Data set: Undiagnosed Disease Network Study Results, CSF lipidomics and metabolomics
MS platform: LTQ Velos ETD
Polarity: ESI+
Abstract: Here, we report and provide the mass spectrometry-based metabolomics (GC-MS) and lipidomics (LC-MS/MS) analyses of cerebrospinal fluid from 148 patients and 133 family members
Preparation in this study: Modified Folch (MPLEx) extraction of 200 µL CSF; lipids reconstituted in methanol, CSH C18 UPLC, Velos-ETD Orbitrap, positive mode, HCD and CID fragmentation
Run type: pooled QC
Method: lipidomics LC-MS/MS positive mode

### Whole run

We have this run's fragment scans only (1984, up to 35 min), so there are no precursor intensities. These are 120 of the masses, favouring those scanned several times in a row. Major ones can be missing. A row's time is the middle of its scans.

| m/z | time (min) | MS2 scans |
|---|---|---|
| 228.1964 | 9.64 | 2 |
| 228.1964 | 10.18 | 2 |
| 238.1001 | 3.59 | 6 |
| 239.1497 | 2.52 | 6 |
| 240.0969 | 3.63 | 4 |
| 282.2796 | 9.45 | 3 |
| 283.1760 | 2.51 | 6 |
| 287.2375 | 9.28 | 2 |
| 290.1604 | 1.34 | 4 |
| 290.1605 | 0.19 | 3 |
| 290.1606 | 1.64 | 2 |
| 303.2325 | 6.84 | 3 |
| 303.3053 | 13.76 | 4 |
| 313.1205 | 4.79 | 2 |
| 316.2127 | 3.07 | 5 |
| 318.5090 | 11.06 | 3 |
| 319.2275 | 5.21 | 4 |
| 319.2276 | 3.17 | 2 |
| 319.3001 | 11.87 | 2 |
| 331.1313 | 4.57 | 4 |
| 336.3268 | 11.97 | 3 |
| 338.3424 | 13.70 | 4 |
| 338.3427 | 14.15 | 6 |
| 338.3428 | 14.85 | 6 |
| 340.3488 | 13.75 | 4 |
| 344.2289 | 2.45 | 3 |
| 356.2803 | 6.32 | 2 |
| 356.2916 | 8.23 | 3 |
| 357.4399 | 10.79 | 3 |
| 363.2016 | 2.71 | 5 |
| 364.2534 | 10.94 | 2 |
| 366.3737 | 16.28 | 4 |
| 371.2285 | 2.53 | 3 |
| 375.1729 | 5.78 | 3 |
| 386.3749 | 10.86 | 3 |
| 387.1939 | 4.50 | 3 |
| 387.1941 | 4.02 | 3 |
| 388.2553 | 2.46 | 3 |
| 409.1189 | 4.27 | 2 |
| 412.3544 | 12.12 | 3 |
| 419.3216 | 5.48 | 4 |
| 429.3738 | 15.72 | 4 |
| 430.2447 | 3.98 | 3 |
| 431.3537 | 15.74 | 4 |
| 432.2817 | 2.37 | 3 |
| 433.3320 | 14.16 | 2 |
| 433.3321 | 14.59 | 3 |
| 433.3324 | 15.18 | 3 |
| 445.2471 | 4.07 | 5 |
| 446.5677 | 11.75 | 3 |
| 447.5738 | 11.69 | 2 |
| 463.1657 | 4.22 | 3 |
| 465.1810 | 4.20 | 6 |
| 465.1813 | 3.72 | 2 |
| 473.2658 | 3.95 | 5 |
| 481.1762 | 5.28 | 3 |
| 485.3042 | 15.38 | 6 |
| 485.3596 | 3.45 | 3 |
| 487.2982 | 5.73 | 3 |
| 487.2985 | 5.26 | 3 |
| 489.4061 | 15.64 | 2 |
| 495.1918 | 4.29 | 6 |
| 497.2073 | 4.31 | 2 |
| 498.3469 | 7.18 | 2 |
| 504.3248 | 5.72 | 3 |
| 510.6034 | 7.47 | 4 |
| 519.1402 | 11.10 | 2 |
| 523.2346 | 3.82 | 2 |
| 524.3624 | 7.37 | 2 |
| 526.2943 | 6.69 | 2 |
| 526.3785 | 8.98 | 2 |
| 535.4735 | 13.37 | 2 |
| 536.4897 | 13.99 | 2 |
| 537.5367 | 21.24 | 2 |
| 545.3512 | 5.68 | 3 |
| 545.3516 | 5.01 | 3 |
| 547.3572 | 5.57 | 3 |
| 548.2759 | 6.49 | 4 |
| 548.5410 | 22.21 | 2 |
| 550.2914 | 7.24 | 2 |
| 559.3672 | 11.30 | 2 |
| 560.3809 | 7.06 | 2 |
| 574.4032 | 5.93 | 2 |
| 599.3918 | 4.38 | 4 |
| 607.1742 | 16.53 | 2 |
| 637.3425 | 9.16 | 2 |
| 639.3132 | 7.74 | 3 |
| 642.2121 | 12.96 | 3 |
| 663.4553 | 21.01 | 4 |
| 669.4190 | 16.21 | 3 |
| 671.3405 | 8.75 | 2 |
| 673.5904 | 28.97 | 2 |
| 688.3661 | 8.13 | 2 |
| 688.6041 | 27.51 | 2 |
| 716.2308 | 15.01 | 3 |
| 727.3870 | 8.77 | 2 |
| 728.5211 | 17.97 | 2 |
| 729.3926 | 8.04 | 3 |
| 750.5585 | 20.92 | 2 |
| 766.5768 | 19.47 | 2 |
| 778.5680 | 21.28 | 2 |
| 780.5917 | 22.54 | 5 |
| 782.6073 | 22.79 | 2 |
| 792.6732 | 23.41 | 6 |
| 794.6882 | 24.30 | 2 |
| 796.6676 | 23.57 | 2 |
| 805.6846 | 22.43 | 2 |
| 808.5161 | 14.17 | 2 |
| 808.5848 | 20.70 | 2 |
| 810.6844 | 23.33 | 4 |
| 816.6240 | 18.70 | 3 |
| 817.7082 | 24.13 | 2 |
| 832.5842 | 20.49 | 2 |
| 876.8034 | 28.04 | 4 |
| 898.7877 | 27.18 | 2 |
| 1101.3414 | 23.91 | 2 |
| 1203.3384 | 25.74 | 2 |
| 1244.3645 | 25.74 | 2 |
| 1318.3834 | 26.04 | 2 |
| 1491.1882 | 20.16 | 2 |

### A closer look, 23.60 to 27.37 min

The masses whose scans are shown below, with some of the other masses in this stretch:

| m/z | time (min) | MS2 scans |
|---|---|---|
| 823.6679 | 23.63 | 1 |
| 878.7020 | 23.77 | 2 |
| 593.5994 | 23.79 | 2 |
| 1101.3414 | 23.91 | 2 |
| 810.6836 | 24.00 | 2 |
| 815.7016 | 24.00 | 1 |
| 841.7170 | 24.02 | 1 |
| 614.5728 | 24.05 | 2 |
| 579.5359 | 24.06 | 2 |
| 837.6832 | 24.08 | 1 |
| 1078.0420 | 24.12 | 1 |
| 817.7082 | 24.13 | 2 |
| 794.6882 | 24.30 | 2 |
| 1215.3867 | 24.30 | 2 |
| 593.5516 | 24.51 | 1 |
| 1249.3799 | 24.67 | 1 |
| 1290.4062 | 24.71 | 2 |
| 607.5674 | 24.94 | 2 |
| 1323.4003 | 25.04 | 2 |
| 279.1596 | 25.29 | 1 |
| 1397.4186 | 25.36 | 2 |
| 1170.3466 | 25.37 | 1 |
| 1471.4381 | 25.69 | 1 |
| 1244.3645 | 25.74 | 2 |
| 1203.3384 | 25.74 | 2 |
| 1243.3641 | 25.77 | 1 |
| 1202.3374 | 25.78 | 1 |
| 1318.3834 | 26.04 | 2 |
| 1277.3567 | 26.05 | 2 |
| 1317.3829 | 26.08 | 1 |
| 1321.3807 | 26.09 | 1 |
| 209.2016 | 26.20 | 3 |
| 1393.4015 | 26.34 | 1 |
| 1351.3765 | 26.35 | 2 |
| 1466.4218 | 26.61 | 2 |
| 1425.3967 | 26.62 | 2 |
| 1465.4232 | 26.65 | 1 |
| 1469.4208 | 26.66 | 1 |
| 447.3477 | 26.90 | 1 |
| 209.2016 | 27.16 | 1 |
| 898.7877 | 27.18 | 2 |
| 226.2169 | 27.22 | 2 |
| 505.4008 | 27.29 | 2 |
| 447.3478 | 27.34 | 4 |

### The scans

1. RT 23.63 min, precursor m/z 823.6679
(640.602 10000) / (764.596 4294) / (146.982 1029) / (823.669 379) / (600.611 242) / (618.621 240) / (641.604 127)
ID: Ion C46H93N2NaO6P+, likely [M+Na]+ of C46H93N2O6P; structure open. Confidence 0.92.
Assigned peaks:
  823.669 C46H93N2NaO6P+ (precursor)
  764.596 C43H84NNaO6P+ (C3H9N lost)
  640.602 C41H79NNaO2+ (C5H14NO4P lost)
  146.982 C2H5NaO4P+

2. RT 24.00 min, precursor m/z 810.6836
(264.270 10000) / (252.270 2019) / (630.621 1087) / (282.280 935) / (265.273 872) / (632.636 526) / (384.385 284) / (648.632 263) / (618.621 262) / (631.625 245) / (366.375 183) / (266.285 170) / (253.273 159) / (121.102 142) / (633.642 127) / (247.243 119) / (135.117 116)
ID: Fragments are those of a hexosylceramide. Mass fits HexCer 18:1;O2/24:1, C48H91NO8, as [M+H]+. Double-bond positions are not determined.
Assigned peaks:
  632.636 C42H82NO2+ (C6H10O6 lost)
  630.621 C42H80NO2+ (C6H12O6 lost)
  282.280 C18H36NO+
  264.270 C18H34N+
  252.270 C17H34N+

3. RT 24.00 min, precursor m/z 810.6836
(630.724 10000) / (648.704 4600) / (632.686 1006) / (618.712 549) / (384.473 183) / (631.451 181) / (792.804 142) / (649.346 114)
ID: Ion formula probably C48H92NO8+. Some main peaks are unassigned, so the spectrum may be mixed.

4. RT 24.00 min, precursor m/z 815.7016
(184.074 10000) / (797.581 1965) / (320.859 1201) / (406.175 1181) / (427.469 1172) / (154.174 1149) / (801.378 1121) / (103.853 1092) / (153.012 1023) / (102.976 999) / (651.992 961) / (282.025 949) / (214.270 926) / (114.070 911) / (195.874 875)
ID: Fragments are those of a sphingomyelin. Mass fits SM 42:1;O2, C47H95N2O6P, as [M+H]+. Sum composition; the individual chains are not resolved.
Assigned peaks:
  184.074 C5H15NO4P+

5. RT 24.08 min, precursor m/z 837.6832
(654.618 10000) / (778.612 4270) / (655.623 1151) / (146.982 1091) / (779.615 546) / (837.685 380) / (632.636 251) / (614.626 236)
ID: Appears at about the same time as scan 4, and the two masses fit one molecule, C47H95N2O6P, as [M+H]+ there and [M+Na]+ here. Likely the lipid SM 42:1;O2 (C47H95N2O6P, [M+Na]+). Confidence 0.82.
Assigned peaks:
  837.685 C47H95N2NaO6P+ (precursor)
  778.612 C44H86NNaO6P+ (C3H9N lost)
  146.982 C2H5NaO4P+

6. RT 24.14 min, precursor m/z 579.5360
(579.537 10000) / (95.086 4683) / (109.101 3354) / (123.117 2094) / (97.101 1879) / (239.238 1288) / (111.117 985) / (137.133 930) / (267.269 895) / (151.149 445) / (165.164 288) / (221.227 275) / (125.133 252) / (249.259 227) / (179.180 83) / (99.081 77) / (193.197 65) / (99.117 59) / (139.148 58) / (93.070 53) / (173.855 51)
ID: Ion formula C37H71O4+; adduct and structure open. Confidence 1.00. Likely class: Glycerolipids.
Assigned peaks:
  579.537 C37H71O4+ (precursor)
  267.269 C18H35O+
  249.259 C18H33+
  239.238 C16H31O+
  221.227 C16H29+
  165.164 C12H21+
  151.149 C11H19+
  137.133 C10H17+
  125.133 C9H17+
  123.117 C9H15+
  111.117 C8H15+
  109.101 C8H13+
  97.101 C7H13+
  95.086 C7H11+

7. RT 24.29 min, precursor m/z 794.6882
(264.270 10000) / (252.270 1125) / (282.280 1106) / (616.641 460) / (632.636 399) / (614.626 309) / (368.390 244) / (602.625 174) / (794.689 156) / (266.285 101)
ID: Ion C48H92NO7+, likely [M+H-H2O]+ of C48H93NO8; structure open. Confidence 0.99.
Assigned peaks:
  794.689 C48H92NO7+ (precursor)
  616.641 C42H82NO+ (C6H10O6 lost)
  282.280 C18H36NO+
  264.270 C18H34N+
  252.270 C17H34N+

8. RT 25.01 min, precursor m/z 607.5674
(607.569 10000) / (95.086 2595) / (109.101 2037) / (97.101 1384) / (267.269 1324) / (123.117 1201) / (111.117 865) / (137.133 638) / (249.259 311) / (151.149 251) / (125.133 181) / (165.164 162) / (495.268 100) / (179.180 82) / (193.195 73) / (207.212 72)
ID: Ion formula C39H75O4+; adduct and structure open. Confidence 1.00. Likely class: Glycerolipids.
Assigned peaks:
  607.569 C39H75O4+ (precursor)
  267.269 C18H35O+
  249.259 C18H33+
  165.164 C12H21+
  151.149 C11H19+
  137.133 C10H17+
  125.133 C9H17+
  123.117 C9H15+
  111.117 C8H15+
  109.101 C8H13+
  97.101 C7H13+
  95.086 C7H11+

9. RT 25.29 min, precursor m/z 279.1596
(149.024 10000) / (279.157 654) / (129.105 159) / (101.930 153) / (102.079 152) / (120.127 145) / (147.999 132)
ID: Ion C16H23O4+, likely [M+H]+ of C16H22O4; structure open. Confidence 0.96.
Chance of each structure for C16H22O4 [M+H]+:
  Dibutyl phthalate, CCCCOC(=O)c1ccccc1C(=O)OCCCC (0.35)
  Diisobutyl phthalate, CC(C)COC(=O)c1ccccc1C(=O)OCC(C)C (0.07)
  Octyl hydrogen phthalate, CCCCCCCCOC(=O)c1ccccc1C(=O)O (0.06)
  not listed (0.52)
Assigned peaks:
  279.157 C16H23O4+ (precursor)
  149.024 C8H5O3+ (C8H18O lost)

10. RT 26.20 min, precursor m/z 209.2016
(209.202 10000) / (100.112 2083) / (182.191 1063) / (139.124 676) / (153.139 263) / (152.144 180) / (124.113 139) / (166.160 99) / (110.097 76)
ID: Ion C13H25N2+, likely [M+H]+ of C13H24N2; structure open. Confidence 0.82.
Assigned peaks:
  209.202 C13H25N2+ (precursor)
  182.191 C12H24N+ (HCN lost)
  166.160 C11H20N+ (C2H5N lost)
  153.139 C9H17N2+ (C4H8 lost)
  152.144 C10H18N+ (C3H7N lost)
  139.124 C8H15N2+ (C5H10 lost)
  124.113 C8H14N+ (C5H11N lost)
  100.112 C6H14N+ (C7H11N lost)

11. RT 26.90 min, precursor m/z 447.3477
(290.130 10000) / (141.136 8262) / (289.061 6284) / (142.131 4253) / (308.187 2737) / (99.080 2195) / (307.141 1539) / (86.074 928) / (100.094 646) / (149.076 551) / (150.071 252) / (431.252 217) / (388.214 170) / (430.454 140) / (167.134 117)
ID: Ion formula probably C28H47O4+. Some main peaks are unassigned, so the spectrum may be mixed.

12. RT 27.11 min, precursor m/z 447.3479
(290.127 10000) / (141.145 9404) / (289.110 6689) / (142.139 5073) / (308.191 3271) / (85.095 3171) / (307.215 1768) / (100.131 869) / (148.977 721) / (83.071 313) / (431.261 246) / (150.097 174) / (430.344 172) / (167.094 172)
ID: Ion formula probably C28H47O4+. A better scan would help confirm this. Some main peaks are unassigned, so the spectrum may be mixed.

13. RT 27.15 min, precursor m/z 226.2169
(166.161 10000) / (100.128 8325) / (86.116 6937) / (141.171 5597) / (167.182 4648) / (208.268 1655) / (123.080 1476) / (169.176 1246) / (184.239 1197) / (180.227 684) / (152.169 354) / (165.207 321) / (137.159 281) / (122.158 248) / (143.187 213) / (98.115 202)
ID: Ion formula probably C14H28NO+. A better scan would help confirm this.

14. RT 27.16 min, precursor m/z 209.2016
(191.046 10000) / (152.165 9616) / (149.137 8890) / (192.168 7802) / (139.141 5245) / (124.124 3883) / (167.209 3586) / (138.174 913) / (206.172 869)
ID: Ion formula C13H25N2+; adduct and structure open. A better scan would help confirm this.

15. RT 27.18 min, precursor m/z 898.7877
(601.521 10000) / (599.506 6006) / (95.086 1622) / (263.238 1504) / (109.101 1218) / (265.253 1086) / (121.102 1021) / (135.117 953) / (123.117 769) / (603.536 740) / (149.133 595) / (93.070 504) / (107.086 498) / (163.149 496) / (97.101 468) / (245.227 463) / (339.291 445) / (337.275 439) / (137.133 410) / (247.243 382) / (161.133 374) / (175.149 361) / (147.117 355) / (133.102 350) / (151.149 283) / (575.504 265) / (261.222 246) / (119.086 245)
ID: triacylglycerol; TG 54:5; C57H100O6; [M+NH4]+.
Assigned peaks:
  603.536 C39H71O4+
  601.521 C39H69O4+
  599.506 C39H67O4+
  339.291 C21H39O3+
  337.275 C21H37O3+
  265.253 C18H33O+
  263.238 C18H31O+
  245.227 C18H29+
  163.149 C12H19+
  149.133 C11H17+
  137.133 C10H17+
  135.117 C10H15+
  123.117 C9H15+
  121.102 C9H13+
  109.101 C8H13+
  107.086 C8H11+
  97.101 C7H13+
  95.086 C7H11+
  93.070 C7H9+

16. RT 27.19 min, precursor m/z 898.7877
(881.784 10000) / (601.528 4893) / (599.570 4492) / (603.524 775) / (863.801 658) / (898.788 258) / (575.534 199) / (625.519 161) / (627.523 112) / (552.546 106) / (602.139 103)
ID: Ion formula probably C57H104NO6+. Confidence 0.56.
Assigned peaks:
  898.788 C57H104NO6+ (precursor)
  881.784 C57H103NO5+•

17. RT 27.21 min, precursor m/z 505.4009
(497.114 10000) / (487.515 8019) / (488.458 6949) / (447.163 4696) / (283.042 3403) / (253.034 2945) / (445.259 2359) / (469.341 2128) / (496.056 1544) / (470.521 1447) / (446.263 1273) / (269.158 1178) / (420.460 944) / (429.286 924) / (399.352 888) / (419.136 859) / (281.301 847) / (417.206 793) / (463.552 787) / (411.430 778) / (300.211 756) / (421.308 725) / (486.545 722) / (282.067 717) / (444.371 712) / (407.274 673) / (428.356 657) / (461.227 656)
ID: Ion formula probably C30H53N2O4+. A better scan would help confirm this.

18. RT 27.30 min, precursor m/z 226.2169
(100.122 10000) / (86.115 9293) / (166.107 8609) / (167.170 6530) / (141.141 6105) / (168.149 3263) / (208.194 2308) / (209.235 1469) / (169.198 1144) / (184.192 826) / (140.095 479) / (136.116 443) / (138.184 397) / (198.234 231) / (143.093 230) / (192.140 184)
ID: Ion formula probably C14H28NO+. A better scan would help confirm this.

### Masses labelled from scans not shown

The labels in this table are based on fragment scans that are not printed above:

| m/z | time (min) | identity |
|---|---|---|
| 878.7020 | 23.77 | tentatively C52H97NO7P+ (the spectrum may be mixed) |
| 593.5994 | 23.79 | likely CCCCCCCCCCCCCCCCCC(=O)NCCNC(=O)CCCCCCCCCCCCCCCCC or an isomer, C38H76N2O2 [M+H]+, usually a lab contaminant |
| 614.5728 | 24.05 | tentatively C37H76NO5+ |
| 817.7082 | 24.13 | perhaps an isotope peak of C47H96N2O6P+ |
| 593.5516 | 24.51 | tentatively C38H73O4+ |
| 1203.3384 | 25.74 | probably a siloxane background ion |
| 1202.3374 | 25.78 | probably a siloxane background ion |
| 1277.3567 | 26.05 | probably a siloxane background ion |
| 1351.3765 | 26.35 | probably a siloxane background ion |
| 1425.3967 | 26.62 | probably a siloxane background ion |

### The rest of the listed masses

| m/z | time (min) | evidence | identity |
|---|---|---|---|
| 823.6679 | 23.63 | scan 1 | probably C46H93N2O6P [M+Na]+ |
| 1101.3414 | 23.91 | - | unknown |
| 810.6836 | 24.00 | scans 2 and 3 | HexCer 18:1;O2/24:1, C48H91NO8 [M+H]+ |
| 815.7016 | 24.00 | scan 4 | SM 42:1;O2, C47H95N2O6P [M+H]+ |
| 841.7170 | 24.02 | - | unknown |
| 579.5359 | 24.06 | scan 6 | C37H71O4+ |
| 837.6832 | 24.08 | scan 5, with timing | probably [M+Na]+ of the molecule that gives 815.7016 (SM 42:1;O2) |
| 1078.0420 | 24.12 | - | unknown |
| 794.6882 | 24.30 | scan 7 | probably C48H93NO8 [M+H-H2O]+ |
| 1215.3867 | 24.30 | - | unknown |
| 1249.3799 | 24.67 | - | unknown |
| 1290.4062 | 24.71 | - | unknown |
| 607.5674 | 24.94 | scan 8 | C39H75O4+ |
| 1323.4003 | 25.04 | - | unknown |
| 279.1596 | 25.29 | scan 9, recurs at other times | probably C16H22O4 [M+H]+ (perhaps background, or a peak's tail) |
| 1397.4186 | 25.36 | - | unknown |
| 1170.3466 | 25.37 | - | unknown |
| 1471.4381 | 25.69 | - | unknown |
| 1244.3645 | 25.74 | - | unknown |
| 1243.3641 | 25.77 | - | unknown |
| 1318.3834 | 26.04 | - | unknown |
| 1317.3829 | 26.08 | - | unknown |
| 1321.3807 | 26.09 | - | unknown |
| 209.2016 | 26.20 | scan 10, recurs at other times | probably C13H24N2 [M+H]+ (perhaps background, or a peak's tail) |
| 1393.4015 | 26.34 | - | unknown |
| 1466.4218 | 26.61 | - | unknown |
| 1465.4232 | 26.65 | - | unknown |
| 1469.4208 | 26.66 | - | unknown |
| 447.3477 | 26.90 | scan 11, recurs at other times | tentatively C28H47O4+ (the spectrum may be mixed) (perhaps background, or a peak's tail) |
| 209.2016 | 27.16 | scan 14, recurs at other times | probably C13H25N2+ (perhaps background, or a peak's tail) |
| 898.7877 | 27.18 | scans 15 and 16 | TG 54:5, C57H100O6 [M+NH4]+ |
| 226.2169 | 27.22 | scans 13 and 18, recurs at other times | tentatively C14H28NO+ (perhaps background, or a peak's tail) |
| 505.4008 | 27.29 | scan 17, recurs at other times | tentatively C30H53N2O4+ (perhaps background, or a peak's tail) |
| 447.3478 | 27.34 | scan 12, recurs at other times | tentatively C28H47O4+ (the spectrum may be mixed) (perhaps background, or a peak's tail) |

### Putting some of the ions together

- At 24.00 min, 2 masses probably come from one molecule, SM 42:1;O2 (C47H95N2O6P): 815.7016 [M+H]+ and 837.6832 [M+Na]+.